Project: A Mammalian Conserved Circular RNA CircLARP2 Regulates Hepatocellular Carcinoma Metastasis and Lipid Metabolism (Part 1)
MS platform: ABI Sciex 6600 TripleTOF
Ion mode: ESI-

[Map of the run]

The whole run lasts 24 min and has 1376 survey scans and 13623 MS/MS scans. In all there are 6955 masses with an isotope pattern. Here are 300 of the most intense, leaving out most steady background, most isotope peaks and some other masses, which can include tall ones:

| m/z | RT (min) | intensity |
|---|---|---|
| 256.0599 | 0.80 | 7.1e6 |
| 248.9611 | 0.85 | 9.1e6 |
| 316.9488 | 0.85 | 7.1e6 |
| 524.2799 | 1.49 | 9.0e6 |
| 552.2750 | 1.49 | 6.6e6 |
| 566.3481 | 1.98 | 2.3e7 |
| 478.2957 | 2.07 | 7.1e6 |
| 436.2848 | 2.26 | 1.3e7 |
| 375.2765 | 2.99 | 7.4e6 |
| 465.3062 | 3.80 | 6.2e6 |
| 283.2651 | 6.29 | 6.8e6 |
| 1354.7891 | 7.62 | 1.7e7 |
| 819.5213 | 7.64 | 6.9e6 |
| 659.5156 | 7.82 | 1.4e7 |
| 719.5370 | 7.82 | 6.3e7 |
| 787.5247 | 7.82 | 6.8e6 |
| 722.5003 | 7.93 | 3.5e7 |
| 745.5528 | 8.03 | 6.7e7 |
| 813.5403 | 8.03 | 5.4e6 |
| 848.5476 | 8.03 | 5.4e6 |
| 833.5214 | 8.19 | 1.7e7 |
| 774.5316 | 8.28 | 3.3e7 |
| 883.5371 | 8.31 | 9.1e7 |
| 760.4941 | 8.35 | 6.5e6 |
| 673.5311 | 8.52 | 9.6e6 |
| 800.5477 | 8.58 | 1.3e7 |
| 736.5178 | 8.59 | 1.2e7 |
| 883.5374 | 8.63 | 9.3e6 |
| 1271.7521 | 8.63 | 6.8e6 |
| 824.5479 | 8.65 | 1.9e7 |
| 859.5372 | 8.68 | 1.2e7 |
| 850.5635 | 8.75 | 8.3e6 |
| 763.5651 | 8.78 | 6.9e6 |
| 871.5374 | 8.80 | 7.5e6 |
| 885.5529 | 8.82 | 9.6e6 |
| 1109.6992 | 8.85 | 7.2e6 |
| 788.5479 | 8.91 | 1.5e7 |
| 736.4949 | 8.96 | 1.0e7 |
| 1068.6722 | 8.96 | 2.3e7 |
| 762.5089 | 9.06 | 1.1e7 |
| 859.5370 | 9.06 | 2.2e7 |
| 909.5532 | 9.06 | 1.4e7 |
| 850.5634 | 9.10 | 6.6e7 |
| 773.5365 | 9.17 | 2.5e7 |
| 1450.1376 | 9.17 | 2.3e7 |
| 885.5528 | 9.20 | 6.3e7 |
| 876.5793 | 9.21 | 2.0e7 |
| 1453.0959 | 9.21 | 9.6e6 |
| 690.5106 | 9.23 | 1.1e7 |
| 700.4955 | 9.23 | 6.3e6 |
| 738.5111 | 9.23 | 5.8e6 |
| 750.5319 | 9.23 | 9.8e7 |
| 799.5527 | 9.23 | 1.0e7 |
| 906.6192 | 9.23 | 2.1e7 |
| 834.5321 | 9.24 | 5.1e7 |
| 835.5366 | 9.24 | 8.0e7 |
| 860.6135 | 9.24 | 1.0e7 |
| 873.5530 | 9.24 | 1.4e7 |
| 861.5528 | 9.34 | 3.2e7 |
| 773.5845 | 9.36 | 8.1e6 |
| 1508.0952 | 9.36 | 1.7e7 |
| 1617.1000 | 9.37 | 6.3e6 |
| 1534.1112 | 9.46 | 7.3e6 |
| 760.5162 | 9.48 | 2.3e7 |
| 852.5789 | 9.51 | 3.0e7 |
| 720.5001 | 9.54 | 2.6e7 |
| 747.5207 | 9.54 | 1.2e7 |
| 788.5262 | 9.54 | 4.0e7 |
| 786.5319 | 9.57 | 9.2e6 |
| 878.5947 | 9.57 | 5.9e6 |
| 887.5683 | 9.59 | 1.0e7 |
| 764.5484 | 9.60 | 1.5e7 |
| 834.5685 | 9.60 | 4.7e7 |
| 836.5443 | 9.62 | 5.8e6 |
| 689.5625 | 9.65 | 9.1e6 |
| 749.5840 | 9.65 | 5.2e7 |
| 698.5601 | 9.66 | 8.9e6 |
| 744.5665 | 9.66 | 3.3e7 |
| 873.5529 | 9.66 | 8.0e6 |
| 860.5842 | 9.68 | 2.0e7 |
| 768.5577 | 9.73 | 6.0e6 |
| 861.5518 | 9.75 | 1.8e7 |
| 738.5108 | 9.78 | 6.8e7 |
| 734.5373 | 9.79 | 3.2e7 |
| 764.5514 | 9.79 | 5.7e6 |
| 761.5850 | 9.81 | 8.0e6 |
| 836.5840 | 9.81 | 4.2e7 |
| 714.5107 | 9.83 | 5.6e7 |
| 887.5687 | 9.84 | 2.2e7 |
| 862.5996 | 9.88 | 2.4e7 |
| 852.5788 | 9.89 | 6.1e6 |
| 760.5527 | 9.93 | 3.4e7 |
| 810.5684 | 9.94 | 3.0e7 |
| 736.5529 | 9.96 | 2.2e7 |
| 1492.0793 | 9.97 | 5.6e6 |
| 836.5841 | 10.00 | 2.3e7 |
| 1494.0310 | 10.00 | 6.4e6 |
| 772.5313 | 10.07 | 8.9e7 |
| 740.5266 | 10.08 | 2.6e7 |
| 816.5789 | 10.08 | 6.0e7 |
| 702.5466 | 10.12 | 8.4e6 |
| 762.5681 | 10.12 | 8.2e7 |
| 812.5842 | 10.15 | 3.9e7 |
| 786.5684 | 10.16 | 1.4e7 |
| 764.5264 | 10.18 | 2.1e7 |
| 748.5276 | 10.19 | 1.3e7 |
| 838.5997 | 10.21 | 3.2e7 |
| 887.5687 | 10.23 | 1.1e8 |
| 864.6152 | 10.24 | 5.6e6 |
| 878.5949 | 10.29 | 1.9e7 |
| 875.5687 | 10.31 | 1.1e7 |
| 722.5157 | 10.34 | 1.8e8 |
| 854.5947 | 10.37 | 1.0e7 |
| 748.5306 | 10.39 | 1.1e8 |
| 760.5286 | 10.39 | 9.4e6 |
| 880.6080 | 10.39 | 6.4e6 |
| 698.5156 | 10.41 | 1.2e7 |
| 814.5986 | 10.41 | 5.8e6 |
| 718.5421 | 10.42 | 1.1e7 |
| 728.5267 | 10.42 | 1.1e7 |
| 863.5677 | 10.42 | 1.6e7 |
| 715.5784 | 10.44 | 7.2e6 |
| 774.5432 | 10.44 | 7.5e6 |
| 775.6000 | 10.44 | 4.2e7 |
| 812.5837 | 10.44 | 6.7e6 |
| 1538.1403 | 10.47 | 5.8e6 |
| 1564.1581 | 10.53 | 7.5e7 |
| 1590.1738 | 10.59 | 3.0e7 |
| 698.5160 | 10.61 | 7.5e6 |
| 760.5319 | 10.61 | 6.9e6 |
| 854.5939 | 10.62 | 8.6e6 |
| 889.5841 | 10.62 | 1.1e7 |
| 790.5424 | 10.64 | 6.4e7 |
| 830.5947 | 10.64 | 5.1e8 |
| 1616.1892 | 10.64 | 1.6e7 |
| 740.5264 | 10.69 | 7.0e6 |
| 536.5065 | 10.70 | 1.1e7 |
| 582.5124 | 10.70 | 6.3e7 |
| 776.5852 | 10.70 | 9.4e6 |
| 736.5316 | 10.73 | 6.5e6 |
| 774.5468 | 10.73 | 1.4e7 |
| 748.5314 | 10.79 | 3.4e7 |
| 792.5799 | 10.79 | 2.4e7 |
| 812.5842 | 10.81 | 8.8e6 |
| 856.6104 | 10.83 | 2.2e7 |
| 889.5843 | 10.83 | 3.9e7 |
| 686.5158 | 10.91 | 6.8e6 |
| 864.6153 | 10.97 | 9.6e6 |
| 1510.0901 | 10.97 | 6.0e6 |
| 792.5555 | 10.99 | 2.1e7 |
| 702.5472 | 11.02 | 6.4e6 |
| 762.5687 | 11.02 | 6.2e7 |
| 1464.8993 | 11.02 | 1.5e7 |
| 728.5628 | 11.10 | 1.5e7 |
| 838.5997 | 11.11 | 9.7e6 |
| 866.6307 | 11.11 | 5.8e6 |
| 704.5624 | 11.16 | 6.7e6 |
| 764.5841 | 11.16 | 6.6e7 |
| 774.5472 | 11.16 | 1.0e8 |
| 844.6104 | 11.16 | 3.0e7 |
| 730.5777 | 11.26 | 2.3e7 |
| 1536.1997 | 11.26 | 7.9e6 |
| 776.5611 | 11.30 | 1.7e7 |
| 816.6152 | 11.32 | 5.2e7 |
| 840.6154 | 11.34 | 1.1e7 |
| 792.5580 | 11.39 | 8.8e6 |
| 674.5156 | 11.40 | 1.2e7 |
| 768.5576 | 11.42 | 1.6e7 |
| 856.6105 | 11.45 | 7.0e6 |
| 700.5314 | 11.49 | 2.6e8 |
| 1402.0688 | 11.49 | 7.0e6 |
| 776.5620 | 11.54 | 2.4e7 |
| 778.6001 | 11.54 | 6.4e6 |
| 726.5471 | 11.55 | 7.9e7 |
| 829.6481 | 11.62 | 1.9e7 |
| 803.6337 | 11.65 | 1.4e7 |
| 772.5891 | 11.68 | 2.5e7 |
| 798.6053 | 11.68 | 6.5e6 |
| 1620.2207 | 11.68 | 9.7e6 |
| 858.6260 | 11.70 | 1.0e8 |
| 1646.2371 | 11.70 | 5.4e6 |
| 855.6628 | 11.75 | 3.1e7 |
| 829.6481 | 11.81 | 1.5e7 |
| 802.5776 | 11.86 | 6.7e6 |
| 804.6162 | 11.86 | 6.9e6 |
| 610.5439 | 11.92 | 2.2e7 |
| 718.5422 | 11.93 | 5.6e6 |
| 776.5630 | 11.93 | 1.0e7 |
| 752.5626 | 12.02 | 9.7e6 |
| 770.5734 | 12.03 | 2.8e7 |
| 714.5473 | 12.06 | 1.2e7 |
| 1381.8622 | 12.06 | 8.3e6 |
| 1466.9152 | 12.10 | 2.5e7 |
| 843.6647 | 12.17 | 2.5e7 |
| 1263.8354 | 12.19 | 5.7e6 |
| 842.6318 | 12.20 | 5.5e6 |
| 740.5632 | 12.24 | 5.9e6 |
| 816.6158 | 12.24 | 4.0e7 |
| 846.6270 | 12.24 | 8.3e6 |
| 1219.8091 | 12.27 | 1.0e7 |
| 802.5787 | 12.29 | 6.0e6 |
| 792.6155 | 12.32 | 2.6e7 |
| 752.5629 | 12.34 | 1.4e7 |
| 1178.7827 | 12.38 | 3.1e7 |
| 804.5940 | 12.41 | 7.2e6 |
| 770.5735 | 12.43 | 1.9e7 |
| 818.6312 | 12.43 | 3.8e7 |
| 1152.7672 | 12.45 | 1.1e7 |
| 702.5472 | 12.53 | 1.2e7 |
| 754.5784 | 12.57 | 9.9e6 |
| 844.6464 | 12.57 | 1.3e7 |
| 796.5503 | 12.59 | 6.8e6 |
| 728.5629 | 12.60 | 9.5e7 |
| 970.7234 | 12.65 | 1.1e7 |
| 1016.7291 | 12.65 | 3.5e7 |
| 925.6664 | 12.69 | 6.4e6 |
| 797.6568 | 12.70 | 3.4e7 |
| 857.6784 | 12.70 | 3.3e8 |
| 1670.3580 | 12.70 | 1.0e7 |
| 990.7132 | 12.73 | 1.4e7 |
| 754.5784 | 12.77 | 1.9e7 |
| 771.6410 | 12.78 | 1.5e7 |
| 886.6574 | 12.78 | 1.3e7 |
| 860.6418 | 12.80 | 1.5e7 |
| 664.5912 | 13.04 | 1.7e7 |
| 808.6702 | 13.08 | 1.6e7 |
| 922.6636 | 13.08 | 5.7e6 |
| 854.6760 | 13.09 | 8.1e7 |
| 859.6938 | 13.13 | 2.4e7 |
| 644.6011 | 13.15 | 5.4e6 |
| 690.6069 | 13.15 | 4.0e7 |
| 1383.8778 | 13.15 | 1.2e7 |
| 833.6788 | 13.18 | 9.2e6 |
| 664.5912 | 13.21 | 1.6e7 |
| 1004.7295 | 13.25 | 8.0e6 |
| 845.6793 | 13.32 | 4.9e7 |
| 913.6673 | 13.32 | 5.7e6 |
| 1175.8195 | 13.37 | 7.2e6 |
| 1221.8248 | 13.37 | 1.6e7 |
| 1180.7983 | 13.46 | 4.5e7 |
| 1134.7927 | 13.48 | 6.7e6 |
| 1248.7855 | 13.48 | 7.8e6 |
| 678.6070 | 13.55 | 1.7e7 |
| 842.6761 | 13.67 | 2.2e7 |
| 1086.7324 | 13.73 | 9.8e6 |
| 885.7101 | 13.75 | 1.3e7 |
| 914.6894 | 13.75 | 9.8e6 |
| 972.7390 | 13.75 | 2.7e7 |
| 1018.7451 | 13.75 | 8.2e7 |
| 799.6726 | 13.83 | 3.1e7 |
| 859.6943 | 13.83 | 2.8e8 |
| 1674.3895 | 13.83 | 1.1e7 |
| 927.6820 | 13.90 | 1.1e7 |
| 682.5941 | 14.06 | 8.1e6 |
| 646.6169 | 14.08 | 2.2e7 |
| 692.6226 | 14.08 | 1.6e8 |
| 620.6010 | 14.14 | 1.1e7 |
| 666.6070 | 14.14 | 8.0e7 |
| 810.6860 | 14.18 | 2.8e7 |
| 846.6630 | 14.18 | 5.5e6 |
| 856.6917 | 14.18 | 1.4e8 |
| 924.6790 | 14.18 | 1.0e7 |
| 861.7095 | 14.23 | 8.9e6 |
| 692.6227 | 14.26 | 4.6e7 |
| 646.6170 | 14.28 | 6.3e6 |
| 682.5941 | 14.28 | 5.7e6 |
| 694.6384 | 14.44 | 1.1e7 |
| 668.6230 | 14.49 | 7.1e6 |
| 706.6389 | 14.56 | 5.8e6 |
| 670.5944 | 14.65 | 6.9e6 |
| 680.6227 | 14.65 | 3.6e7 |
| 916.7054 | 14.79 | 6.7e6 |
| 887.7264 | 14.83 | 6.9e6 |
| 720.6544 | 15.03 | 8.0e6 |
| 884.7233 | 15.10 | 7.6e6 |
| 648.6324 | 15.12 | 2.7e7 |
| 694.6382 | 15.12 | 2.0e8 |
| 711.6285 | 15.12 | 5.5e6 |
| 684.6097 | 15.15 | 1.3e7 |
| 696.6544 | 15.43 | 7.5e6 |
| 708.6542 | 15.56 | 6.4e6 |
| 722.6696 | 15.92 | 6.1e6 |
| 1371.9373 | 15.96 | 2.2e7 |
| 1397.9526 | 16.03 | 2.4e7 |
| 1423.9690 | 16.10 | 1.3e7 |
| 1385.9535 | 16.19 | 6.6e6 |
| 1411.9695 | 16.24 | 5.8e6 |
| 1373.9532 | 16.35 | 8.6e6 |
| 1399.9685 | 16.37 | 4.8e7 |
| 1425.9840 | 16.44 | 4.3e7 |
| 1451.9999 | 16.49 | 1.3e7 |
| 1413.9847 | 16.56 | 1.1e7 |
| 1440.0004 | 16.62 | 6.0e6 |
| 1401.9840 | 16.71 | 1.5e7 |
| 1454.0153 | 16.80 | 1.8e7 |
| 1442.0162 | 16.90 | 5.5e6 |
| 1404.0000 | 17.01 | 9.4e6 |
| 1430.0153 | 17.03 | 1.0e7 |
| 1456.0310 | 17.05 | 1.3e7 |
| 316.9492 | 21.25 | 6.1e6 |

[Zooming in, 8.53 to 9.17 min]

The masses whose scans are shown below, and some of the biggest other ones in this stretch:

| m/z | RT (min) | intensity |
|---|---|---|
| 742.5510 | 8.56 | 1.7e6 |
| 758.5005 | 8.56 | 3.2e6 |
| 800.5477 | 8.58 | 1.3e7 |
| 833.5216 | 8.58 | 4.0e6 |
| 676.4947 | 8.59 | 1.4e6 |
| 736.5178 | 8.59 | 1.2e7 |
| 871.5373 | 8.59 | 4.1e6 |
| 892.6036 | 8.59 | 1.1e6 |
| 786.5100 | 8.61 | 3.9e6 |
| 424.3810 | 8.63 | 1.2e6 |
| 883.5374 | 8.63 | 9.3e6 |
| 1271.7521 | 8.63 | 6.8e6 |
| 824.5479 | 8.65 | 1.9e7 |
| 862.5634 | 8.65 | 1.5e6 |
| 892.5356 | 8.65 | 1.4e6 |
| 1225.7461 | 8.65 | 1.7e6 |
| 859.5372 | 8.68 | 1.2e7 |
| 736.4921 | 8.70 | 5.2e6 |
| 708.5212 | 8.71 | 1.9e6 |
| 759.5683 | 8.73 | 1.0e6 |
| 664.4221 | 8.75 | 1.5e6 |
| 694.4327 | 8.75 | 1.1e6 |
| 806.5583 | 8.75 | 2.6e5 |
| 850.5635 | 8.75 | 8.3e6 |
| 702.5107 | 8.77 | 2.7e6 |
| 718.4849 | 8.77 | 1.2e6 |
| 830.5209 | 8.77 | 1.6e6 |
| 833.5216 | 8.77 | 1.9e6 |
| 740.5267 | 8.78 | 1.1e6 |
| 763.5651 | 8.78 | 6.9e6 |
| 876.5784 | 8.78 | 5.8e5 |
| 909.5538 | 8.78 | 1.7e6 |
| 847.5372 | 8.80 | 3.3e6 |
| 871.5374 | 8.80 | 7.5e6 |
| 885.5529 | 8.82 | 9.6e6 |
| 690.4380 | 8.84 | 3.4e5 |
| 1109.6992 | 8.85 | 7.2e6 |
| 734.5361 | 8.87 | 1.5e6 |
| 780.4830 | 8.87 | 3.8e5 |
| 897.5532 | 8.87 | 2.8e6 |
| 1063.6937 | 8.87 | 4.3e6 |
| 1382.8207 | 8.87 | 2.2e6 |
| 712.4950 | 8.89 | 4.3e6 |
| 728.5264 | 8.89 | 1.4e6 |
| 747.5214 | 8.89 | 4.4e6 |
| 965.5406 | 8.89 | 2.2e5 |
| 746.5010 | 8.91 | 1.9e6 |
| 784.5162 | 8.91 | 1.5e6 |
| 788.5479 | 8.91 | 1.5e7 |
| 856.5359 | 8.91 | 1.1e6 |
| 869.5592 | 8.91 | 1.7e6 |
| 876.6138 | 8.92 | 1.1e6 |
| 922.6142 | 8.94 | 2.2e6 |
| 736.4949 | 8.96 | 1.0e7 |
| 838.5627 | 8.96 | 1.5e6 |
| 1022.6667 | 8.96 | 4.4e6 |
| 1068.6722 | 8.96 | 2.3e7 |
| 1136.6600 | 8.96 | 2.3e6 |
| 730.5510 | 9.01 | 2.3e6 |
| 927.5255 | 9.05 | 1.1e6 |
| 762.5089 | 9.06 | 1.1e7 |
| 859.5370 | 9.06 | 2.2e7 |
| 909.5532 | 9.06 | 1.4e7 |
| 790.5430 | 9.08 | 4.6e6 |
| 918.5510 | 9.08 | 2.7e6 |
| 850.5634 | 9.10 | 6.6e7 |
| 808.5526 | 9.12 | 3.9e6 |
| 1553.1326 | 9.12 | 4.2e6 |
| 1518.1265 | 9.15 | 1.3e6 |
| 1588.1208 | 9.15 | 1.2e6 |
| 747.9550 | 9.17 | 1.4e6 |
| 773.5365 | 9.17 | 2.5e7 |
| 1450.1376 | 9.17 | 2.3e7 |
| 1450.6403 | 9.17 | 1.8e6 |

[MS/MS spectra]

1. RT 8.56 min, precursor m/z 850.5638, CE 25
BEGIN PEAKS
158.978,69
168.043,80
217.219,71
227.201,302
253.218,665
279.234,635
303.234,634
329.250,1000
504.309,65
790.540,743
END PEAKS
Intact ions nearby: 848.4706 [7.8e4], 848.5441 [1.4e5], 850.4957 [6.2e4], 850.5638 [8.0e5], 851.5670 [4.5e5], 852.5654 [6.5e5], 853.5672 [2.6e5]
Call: [M+HCOO]- of PC 38:6, C46H80NO8P (rule-based lipid annotation).
Annotated peaks: 168.043 C4H11NO4P-; 217.219 C13H29O2-; 253.218 C16H29O2-; 279.234 C18H31O2-; 303.234 C20H31O2-; 329.250 C22H33O2-; 790.540 C45H77NO8P- loss of C2H4O2

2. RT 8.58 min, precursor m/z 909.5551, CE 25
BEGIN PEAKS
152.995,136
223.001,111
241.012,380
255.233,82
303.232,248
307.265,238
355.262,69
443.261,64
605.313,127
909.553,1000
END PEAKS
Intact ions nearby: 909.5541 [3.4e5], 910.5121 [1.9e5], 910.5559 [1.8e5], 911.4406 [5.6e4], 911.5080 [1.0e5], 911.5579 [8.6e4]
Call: PI 20:2_20:4, C49H83O13P, [M-H]-; phosphatidylinositol by its class-specific fragments.
Annotated peaks: 223.001 C6H8O7P-; 241.012 C6H10O8P-; 255.233 C16H31O2-; 307.265 C20H35O2-; 443.261 C30H35O3-; 605.313 C29H50O11P-; 909.553 C49H82O13P- precursor

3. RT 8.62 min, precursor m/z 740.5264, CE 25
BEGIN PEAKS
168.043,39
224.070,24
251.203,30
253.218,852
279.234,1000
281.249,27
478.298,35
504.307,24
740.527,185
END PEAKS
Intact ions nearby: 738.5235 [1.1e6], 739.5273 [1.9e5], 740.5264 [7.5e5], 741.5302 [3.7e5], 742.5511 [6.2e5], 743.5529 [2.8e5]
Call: C41H75NO8P-; most likely C41H76NO8P as [M-H]-. No structure assigned. Estimated probability 1.00.
Annotated peaks: 253.218 C16H29O2-; 279.234 C18H31O2-; 740.527 C41H75NO8P- precursor

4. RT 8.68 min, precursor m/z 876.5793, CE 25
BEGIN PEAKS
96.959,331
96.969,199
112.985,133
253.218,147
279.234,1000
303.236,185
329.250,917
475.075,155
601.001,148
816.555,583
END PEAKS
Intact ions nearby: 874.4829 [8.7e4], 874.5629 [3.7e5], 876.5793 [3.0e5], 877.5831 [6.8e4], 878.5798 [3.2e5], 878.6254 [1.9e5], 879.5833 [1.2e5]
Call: Lipid: PC 18:2_22:5 (C48H82NO8P, [M+HCOO]-).
Annotated peaks: 96.969 H2O4P-; 253.218 C16H29O2-; 279.234 C18H31O2-; 329.250 C22H33O2-

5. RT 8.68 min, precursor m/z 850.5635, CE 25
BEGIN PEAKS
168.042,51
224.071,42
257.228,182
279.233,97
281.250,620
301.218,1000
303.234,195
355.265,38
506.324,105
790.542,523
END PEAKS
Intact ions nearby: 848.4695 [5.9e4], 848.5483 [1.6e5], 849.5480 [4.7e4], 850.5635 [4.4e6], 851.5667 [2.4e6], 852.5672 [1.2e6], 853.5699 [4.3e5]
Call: Fragments are those of a phosphatidylcholine. Mass fits PC 18:1_20:5, C46H80NO8P, as [M+HCOO]-.
Annotated peaks: 224.071 C7H15NO5P-; 257.228 C19H29-; 279.233 C18H31O2-; 281.250 C18H33O2-; 301.218 C20H29O2-; 303.234 C20H31O2-; 790.542 C45H77NO8P- loss of C2H4O2

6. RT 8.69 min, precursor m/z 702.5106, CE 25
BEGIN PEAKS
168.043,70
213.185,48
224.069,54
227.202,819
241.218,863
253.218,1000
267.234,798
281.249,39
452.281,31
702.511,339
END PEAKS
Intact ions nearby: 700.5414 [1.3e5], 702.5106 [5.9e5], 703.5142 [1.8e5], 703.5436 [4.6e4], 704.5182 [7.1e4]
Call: C38H73NO8P-; most likely C38H74NO8P as [M-H]-. No structure assigned. Estimated probability 0.98.
Annotated peaks: 168.043 C4H11NO4P-; 227.202 C14H27O2-; 241.218 C15H29O2-; 253.218 C16H29O2-; 267.234 C17H31O2-; 702.511 C38H73NO8P- precursor
Possible structures for C38H74NO8P [M-H]- (probability): CCCCCCC=CCCCCCCCC(=O)OC(COC(=O)CCCCCCCCCCCCCC)COP(=O)(O)OCCN(C)C (0.19); CCCCCCC=CCCCCCCCC(=O)OCC(COP(=O)(O)OCCN(C)C)OC(=O)CCCCCCCCCCCCCC (0.11); none of these (0.70)

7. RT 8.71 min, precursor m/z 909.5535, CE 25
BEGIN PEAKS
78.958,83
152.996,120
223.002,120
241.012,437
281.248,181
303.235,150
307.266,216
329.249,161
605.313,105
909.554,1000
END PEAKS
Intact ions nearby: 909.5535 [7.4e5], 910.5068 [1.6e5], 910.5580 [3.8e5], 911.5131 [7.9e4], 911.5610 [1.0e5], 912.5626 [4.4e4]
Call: [M-H]- of PI 40:6, C49H83O13P (rule-based lipid annotation).
Annotated peaks: 152.996 C3H6O5P-; 223.002 C6H8O7P-; 241.012 C6H10O8P-; 303.235 C20H31O2-; 307.266 C20H35O2-; 329.249 C22H33O2-; 605.313 C29H50O11P-; 909.554 C49H82O13P- precursor

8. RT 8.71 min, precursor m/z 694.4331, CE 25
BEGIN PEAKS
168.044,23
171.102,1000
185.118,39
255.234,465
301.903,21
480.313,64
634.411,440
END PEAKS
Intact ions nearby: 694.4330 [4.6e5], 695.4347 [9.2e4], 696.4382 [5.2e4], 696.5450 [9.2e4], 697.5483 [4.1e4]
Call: Lipid PC 25:1;O (C33H64NO9P, [M+HCOO]-); chains and positions are not fixed. Estimated probability 0.99.
Annotated peaks: 171.102 C9H15O3-; 255.234 C16H31O2-; 634.411 C32H61NO9P- loss of C2H4O2

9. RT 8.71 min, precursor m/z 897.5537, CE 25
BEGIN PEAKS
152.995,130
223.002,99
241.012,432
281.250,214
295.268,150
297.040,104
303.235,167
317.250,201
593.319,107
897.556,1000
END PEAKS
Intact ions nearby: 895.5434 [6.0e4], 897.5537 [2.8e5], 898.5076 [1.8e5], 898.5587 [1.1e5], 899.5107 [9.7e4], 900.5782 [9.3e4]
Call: Level 3: PI 18:1_21:4 | C48H83O13P | [M-H]-. Chain lengths come from the fragments; sn-positions and double-bond positions are open.
Annotated peaks: 152.995 C3H6O5P-; 223.002 C6H8O7P-; 241.012 C6H10O8P-; 281.250 C18H33O2-; 297.040 C9H14O9P-; 303.235 C20H31O2-; 317.250 C21H33O2-; 897.556 C48H82O13P- precursor

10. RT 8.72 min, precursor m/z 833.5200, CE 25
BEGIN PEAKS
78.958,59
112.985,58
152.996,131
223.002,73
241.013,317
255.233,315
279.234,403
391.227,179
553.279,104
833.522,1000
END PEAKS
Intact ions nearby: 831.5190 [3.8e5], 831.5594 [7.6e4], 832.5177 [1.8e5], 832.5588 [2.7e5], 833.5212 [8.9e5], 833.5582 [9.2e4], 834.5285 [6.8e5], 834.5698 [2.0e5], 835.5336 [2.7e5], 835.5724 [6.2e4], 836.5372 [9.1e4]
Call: PI 16:0_18:2, C43H79O13P, [M-H]-; phosphatidylinositol by its class-specific fragments.
Annotated peaks: 152.996 C3H6O5P-; 223.002 C6H8O7P-; 241.013 C6H10O8P-; 255.233 C16H31O2-; 279.234 C18H31O2-; 391.227 C19H36O6P-; 553.279 C25H46O11P-; 833.522 C43H78O13P- precursor

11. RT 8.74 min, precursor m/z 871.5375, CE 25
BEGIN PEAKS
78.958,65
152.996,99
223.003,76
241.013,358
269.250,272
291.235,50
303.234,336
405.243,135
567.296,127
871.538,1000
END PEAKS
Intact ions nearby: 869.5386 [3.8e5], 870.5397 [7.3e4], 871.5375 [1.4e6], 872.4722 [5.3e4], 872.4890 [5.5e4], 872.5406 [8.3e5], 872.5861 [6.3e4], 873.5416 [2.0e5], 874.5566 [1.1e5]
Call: Lipid: PI 17:0_20:4 (C46H81O13P, [M-H]-).
Annotated peaks: 152.996 C3H6O5P-; 223.003 C6H8O7P-; 241.013 C6H10O8P-; 269.250 C17H33O2-; 291.235 C19H31O2-; 303.234 C20H31O2-; 405.243 C20H38O6P-; 567.296 C26H48O11P-; 871.538 C46H80O13P- precursor

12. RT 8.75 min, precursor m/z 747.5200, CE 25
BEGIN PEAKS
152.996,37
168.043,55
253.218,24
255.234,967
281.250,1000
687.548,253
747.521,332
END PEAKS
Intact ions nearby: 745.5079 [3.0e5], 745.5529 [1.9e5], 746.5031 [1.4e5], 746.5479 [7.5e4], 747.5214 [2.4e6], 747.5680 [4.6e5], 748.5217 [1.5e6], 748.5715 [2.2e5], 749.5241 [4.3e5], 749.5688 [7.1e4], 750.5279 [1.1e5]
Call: The fragments point to phosphatidylglycerol (or its isomer BMP): PG 16:0_18:1, C40H77O10P, [M-H]-. Double-bond positions are not determined.
Annotated peaks: 255.234 C16H31O2-; 281.250 C18H33O2-; 747.521 C40H76O10P- precursor

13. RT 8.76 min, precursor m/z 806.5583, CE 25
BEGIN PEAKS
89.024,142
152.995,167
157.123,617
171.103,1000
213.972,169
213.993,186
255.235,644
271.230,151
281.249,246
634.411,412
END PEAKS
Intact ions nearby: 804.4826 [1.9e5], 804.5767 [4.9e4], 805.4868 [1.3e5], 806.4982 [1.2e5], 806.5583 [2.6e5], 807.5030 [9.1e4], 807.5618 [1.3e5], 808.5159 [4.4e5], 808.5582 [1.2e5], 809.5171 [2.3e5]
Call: Ion formula probably C42H81NO11P-. Estimated probability 0.61.
Annotated peaks: 89.024 C3H5O3-; 171.103 C9H15O3-; 255.235 C16H31O2-; 271.230 C19H29N-•; 281.249 C18H33O2-; 634.411 C32H61NO9P-
Possible structures for C42H82NO11P [M-H]- (probability): CCCCCCCCCCCCCCCC(=O)OCC(COP(=O)([O-])OCC[N+](C)(C)C)OC(=O)CCCCCCCC1OOC(CCCCCCCC)O1 (0.13); none of these (0.87)

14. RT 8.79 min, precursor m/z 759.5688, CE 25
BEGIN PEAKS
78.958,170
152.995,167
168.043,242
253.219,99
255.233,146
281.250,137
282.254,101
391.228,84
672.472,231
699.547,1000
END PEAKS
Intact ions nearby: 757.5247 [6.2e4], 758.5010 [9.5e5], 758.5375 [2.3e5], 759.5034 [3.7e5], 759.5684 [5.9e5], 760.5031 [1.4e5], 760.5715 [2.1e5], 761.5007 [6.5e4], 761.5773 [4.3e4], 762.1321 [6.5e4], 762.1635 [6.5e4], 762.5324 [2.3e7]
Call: sphingomyelin; SM 35:2;O2; C40H79N2O6P; [M+HCOO]-. Only the total of carbons and double bonds is known.
Annotated peaks: 168.043 C4H11NO4P-; 253.219 C16H29O2-; 281.250 C18H33O2-; 391.228 C26H31O3-; 699.547 C39H76N2O6P- loss of C2H4O2

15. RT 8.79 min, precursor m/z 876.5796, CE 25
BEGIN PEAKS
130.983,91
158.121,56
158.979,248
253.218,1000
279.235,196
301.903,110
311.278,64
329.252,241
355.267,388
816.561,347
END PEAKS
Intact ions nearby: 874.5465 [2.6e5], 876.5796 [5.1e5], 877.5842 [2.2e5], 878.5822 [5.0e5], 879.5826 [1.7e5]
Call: Lipid: PC 16:1_24:6 (C48H82NO8P, [M+HCOO]-).
Annotated peaks: 253.218 C16H29O2-

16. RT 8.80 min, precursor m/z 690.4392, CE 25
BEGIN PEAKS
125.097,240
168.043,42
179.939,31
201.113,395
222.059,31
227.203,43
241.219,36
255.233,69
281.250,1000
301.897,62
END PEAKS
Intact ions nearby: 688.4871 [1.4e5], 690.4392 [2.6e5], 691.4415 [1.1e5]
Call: C35H65NO10P-; most likely C35H66NO10P as [M-H]-. No structure assigned. Estimated probability 0.94.
Annotated peaks: 168.043 C4H11NO4P-; 201.113 C10H17O4-; 227.203 C14H27O2-; 255.233 C16H31O2-; 281.250 C18H33O2-

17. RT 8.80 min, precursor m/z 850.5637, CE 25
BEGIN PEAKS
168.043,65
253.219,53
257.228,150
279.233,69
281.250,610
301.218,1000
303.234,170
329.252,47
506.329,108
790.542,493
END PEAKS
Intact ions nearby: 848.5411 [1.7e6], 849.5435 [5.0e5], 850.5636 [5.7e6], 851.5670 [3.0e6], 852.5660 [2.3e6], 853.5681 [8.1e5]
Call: Lipid: PC 18:1_20:5 (C46H80NO8P, [M+HCOO]-).
Annotated peaks: 168.043 C4H11NO4P-; 253.219 C16H29O2-; 257.228 C19H29-; 279.233 C18H31O2-; 281.250 C18H33O2-; 301.218 C20H29O2-; 303.234 C20H31O2-; 790.542 C45H77NO8P- loss of C2H4O2

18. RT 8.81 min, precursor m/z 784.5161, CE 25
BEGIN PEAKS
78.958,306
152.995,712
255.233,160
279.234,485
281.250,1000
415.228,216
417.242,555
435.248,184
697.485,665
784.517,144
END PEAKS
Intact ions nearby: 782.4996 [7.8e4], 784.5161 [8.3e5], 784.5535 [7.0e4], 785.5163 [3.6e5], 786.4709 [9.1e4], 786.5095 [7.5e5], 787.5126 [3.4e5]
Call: Level 3: PS 18:1_18:2 | C42H76NO10P | [M-H]-.
Annotated peaks: 152.995 C3H6O5P-; 255.233 C16H31O2-; 279.234 C18H31O2-; 281.250 C18H33O2-; 415.228 C21H36O6P-; 417.242 C21H38O6P-; 697.485 C39H70O8P- loss of C3H5NO2; 784.517 C42H75NO10P- precursor

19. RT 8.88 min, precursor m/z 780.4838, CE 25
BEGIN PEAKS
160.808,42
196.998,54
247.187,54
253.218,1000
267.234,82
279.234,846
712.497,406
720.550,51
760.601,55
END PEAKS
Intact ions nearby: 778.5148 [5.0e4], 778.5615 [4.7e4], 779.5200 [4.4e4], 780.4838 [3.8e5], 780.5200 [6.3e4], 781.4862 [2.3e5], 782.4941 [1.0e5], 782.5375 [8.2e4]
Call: Tentatively the lipid PS 34:2 (C40H74NO10P, [M+Na-2H]-). Another ion of the same compound would help confirm this. Estimated probability 0.66.
Annotated peaks: 253.218 C16H29O2-; 267.234 C17H31O2-; 279.234 C18H31O2-

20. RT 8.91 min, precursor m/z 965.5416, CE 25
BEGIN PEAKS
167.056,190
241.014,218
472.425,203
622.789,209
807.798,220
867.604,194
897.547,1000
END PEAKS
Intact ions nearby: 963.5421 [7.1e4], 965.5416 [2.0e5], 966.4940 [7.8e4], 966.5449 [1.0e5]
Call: Appears at about the same time as scan 9, and together they fit one molecule, C48H83O13P, as [M-H]- there and [M-H+HCOONa]- here. The ion is then C49H83NaO15P-.

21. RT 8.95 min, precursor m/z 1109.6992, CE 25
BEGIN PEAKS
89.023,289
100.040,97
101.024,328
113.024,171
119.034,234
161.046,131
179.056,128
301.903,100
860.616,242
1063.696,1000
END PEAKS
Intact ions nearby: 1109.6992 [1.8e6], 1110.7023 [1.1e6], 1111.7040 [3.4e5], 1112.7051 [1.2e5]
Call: Composition C55H101N2O20-; not identified further. Estimated probability 0.97.
Annotated peaks: 100.040 C4H6NO2-; 113.024 C5H5O3-; 161.046 C6H9O5-; 179.056 C6H11O6-; 1063.696 C54H99N2O18- loss of CH2O2

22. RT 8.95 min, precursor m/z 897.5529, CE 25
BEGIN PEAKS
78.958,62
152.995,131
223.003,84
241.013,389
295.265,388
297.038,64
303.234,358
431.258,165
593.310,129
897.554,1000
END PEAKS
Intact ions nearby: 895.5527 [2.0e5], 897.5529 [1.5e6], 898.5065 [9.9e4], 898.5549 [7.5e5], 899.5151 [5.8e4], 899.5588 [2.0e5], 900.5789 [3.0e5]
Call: PI 19:1_20:4, C48H83O13P, [M-H]-; phosphatidylinositol by its class-specific fragments. Double-bond positions are not determined.
Annotated peaks: 223.003 C6H8O7P-; 241.013 C6H10O8P-; 295.265 C19H35O2-; 297.038 C9H14O9P-; 303.234 C20H31O2-; 431.258 C22H40O6P-; 593.310 C28H50O11P-; 897.554 C48H82O13P- precursor

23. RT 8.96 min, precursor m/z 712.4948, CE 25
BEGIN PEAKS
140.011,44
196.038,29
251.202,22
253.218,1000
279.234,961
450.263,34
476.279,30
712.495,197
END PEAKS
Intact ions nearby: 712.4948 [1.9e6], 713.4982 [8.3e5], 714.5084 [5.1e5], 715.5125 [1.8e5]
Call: Fragments are those of a phosphatidylethanolamine. Mass fits PE 16:1_18:2, C39H72NO8P, as [M-H]-.
Annotated peaks: 140.011 C2H7NO4P-; 253.218 C16H29O2-; 279.234 C18H31O2-; 712.495 C39H71NO8P- precursor

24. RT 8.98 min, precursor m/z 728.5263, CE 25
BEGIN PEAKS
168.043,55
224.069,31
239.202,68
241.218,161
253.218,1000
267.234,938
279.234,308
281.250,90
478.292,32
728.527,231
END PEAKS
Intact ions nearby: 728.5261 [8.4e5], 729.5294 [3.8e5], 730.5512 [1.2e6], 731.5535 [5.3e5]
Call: Composition C40H75NO8P-; not identified further. Estimated probability 1.00.
Annotated peaks: 168.043 C4H11NO4P-; 239.202 C15H27O2-; 241.218 C15H29O2-; 253.218 C16H29O2-; 267.234 C17H31O2-; 279.234 C18H31O2-; 281.250 C18H33O2-; 728.527 C40H75NO8P- precursor

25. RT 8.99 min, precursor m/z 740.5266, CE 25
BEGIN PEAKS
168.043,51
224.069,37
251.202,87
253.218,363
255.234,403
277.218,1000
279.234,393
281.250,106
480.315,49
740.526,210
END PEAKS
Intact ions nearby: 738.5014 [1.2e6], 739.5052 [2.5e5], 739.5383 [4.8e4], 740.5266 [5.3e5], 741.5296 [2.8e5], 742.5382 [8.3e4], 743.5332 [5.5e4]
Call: Composition C41H75NO8P-; not identified further. Estimated probability 1.00.
Annotated peaks: 168.043 C4H11NO4P-; 251.202 C16H27O2-; 253.218 C16H29O2-; 255.234 C16H31O2-; 277.218 C18H29O2-; 279.234 C18H31O2-; 281.250 C18H33O2-; 740.526 C41H75NO8P- precursor

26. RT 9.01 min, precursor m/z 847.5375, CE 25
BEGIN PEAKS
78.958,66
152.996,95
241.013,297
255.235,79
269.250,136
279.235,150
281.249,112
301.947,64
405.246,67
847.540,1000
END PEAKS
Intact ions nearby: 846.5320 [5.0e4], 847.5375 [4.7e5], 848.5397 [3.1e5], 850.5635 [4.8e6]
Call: Fragments are those of a phosphatidylinositol. Mass fits PI 35:2, C44H81O13P, as [M-H]-.
Annotated peaks: 152.996 C3H6O5P-; 241.013 C6H10O8P-; 255.235 C16H31O2-; 269.250 C17H33O2-; 281.249 C18H33O2-; 405.246 C27H33O3-; 847.540 C44H80O13P- precursor

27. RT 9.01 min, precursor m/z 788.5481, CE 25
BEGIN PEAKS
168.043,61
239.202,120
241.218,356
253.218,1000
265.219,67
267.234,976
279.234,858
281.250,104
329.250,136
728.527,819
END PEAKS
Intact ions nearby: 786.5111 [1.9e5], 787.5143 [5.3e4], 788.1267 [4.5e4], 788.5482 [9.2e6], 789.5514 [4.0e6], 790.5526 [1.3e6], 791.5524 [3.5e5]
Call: Level 3: PC 33:2 | C41H78NO8P | [M+HCOO]-.
Annotated peaks: 168.043 C4H11NO4P-; 239.202 C15H27O2-; 241.218 C15H29O2-; 253.218 C16H29O2-; 265.219 C17H29O2-; 267.234 C17H31O2-; 279.234 C18H31O2-; 281.250 C18H33O2-; 329.250 C22H33O2-; 728.527 C40H75NO8P- loss of C2H4O2

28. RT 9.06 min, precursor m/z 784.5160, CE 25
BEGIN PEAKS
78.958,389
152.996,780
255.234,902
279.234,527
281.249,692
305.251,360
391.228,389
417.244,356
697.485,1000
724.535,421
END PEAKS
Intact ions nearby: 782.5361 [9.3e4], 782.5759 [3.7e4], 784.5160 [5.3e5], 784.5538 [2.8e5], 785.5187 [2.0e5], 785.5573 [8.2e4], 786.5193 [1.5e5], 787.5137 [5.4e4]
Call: PS 36:3, C42H76NO10P, [M-H]-; phosphatidylserine by its class-specific fragments.
Annotated peaks: 152.996 C3H6O5P-; 255.234 C16H31O2-; 279.234 C18H31O2-; 281.249 C18H33O2-; 391.228 C19H36O6P-; 417.244 C28H33O3-

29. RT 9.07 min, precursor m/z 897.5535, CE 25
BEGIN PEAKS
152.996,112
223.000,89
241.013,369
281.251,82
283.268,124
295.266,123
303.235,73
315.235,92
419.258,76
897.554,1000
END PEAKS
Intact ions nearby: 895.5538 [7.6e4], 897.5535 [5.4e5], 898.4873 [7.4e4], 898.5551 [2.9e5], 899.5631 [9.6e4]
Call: PI 19:1_20:4, C48H83O13P, [M-H]-; phosphatidylinositol by its class-specific fragments.
Annotated peaks: 152.996 C3H6O5P-; 241.013 C6H10O8P-; 295.266 C19H35O2-; 419.258 C21H40O6P-; 897.554 C48H82O13P- precursor

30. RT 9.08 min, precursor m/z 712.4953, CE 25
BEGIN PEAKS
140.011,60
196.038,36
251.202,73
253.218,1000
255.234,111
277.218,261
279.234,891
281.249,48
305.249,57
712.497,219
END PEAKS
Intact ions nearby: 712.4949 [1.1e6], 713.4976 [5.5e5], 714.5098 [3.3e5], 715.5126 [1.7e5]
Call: Level 3: PE 16:1_18:2 | C39H72NO8P | [M-H]-.
Annotated peaks: 251.202 C16H27O2-; 253.218 C16H29O2-; 255.234 C16H31O2-; 277.218 C18H29O2-; 279.234 C18H31O2-; 281.249 C18H33O2-; 305.249 C20H33O2-; 712.497 C39H71NO8P- precursor

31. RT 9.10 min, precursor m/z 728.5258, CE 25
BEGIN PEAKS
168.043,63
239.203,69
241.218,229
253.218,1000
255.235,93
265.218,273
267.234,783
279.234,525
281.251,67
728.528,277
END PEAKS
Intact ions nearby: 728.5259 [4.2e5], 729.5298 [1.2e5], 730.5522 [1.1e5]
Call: Elutes with scan 27, which has this ion among its fragments, so it may be a piece broken off in the ion source. Without that clue: C40H75NO8P-; most likely C40H76NO8P as [M-H]-. No structure assigned. Estimated probability 0.99.
Annotated peaks: 168.043 C4H11NO4P-; 239.203 C15H27O2-; 241.218 C15H29O2-; 253.218 C16H29O2-; 265.218 C17H29O2-; 267.234 C17H31O2-; 279.234 C18H31O2-; 728.528 C40H75NO8P- precursor

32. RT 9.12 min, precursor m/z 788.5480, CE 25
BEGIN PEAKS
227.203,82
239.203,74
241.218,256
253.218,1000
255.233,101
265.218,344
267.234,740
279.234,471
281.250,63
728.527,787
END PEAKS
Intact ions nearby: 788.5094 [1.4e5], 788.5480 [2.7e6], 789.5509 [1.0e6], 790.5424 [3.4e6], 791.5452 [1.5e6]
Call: Level 3: PC 33:2 | C41H78NO8P | [M+HCOO]-.
Annotated peaks: 227.203 C14H27O2-; 239.203 C15H27O2-; 241.218 C15H29O2-; 253.218 C16H29O2-; 255.233 C16H31O2-; 265.218 C17H29O2-; 267.234 C17H31O2-; 279.234 C18H31O2-; 281.250 C18H33O2-; 728.527 C40H75NO8P- loss of C2H4O2

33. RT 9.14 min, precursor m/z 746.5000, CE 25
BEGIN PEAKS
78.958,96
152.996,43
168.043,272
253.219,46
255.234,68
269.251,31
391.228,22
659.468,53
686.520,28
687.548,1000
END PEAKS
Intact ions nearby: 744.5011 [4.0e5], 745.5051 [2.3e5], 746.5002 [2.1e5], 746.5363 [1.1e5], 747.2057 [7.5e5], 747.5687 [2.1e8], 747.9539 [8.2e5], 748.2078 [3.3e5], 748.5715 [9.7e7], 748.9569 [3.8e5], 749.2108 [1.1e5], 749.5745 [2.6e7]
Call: Ion formula probably C39H73NO10P-. Some main peaks are unassigned, so the spectrum may be mixed.

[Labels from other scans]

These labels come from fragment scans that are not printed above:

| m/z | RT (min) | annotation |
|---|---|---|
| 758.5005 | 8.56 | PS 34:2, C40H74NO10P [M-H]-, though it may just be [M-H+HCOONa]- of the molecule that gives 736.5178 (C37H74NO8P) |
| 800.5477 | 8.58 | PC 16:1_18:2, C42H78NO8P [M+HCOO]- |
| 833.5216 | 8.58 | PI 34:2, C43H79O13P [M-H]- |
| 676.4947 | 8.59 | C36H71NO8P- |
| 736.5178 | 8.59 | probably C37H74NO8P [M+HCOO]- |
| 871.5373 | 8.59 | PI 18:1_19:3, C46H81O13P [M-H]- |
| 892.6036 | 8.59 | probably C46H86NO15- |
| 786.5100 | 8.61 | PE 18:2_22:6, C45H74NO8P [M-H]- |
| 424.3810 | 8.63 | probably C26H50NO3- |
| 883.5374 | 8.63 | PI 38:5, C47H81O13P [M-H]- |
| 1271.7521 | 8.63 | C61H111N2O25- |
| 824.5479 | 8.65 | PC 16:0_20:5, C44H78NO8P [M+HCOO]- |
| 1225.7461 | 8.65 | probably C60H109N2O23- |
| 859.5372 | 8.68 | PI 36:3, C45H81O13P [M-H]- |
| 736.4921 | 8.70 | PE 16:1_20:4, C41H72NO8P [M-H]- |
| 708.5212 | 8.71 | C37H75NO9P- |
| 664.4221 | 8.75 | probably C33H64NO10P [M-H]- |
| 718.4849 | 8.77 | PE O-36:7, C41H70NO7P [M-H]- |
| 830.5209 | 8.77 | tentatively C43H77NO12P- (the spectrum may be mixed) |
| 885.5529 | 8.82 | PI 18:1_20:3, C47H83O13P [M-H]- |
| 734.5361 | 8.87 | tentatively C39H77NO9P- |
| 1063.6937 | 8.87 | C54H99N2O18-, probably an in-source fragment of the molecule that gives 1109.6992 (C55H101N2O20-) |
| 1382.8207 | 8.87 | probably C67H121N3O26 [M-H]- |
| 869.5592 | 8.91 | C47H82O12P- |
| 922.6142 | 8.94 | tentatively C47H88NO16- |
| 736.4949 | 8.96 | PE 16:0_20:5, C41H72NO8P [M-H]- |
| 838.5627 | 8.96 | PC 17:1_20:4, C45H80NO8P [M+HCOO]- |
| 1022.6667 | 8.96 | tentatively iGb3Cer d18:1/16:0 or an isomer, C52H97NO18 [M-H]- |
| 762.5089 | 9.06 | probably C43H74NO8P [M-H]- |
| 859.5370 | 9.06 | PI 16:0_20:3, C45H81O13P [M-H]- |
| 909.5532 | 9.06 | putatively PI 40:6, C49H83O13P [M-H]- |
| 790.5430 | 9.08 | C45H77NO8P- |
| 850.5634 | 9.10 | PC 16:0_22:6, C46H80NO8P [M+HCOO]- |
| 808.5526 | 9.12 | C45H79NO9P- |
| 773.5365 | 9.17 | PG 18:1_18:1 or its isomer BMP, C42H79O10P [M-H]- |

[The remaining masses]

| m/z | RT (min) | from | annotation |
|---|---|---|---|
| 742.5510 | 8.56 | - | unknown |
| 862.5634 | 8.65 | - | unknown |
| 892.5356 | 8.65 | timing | probably [M+HCOO+HCOONa]- of the molecule that gives 824.5479 (PC 16:0_20:5) |
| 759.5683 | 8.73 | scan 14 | SM 35:2;O2, C40H79N2O6P [M+HCOO]- |
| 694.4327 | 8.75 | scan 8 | PC 25:1;O, C33H64NO9P [M+HCOO]- |
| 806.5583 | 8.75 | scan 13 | tentatively C42H81NO11P- |
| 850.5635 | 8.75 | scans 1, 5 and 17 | PC 38:6, C46H80NO8P [M+HCOO]- |
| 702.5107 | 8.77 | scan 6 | probably C38H74NO8P [M-H]- |
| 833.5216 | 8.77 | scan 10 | PI 16:0_18:2, C43H79O13P [M-H]- |
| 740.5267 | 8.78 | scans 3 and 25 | probably C41H76NO8P [M-H]- |
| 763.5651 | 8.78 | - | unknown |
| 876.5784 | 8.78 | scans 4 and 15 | PC 18:2_22:5, C48H82NO8P [M+HCOO]- |
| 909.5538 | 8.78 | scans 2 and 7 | PI 20:2_20:4, C49H83O13P [M-H]- |
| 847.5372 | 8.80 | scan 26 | PI 35:2, C44H81O13P [M-H]- |
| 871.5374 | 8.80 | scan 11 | PI 17:0_20:4, C46H81O13P [M-H]- |
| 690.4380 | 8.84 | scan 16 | probably C35H66NO10P [M-H]- |
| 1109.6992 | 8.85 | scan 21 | C55H101N2O20- |
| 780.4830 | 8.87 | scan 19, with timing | tentatively PS 34:2, C40H74NO10P [M+Na-2H]-, though it may just be [M-H+HCOONa]- of the molecule that gives 712.4950 (PE 16:1_18:2) |
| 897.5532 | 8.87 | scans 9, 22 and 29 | PI 18:1_21:4, C48H83O13P [M-H]- |
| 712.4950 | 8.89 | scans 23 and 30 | PE 16:1_18:2, C39H72NO8P [M-H]- |
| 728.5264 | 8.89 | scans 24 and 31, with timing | C40H75NO8P-, probably an in-source fragment of the molecule that gives 788.5479 (PC 33:2) |
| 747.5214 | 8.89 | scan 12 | PG 16:0_18:1 or its isomer BMP, C40H77O10P [M-H]- |
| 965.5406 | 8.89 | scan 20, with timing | probably [M-H+HCOONa]- of the molecule that gives 897.5532 (PI 18:1_21:4) |
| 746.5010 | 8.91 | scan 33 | tentatively C39H73NO10P- (the spectrum may be mixed) |
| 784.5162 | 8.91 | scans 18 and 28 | PS 18:1_18:2, C42H76NO10P [M-H]- |
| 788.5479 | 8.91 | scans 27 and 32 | PC 33:2, C41H78NO8P [M+HCOO]- |
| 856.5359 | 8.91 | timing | probably [M+HCOO+HCOONa]- of the molecule that gives 788.5479 (PC 33:2) |
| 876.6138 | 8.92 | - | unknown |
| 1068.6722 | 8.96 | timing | probably [M+HCOO]- of the molecule that gives 1022.6667 (tentatively iGb3Cer d18:1/16:0 or an isomer) |
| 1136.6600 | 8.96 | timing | probably [M+CF3COO]- of the molecule that gives 1022.6667 (tentatively iGb3Cer d18:1/16:0 or an isomer) |
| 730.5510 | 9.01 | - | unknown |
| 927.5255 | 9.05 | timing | probably [M-H+HCOONa]- of the molecule that gives 859.5370 (PI 16:0_20:3) |
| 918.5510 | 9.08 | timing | probably [M+HCOO+HCOONa]- of the molecule that gives 850.5634 (PC 16:0_22:6) |
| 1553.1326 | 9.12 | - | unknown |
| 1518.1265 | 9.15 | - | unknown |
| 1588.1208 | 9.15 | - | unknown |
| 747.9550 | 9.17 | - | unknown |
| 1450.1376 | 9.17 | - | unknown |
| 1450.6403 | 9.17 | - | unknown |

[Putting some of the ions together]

- At 8.65 min, 2 masses probably come from one molecule, PC 16:0_20:5 (C44H78NO8P): 824.5479 [M+HCOO]- and 892.5356 [M+HCOO+HCOONa]-.
- At 8.87 min, 2 masses probably come from one molecule, PI 18:1_21:4 (C48H83O13P): 897.5532 [M-H]- and 965.5406 [M-H+HCOONa]-.
- At 8.91 min, 3 masses probably come from one molecule, PC 33:2 (C41H78NO8P): 788.5479 [M+HCOO]-, 856.5359 [M+HCOO+HCOONa]- and 728.5264 fragment.
- At 8.96 min, 3 masses probably come from one molecule, tentatively iGb3Cer d18:1/16:0 or an isomer (C52H97NO18): 1022.6667 [M-H]-, 1068.6722 [M+HCOO]- and 1136.6600 [M+CF3COO]-.
- At 9.06 min, 2 masses probably come from one molecule, PI 16:0_20:3 (C45H81O13P): 859.5370 [M-H]- and 927.5255 [M-H+HCOONa]-.
- At 9.10 min, 2 masses probably come from one molecule, PC 16:0_22:6 (C46H80NO8P): 850.5634 [M+HCOO]- and 918.5510 [M+HCOO+HCOONa]-.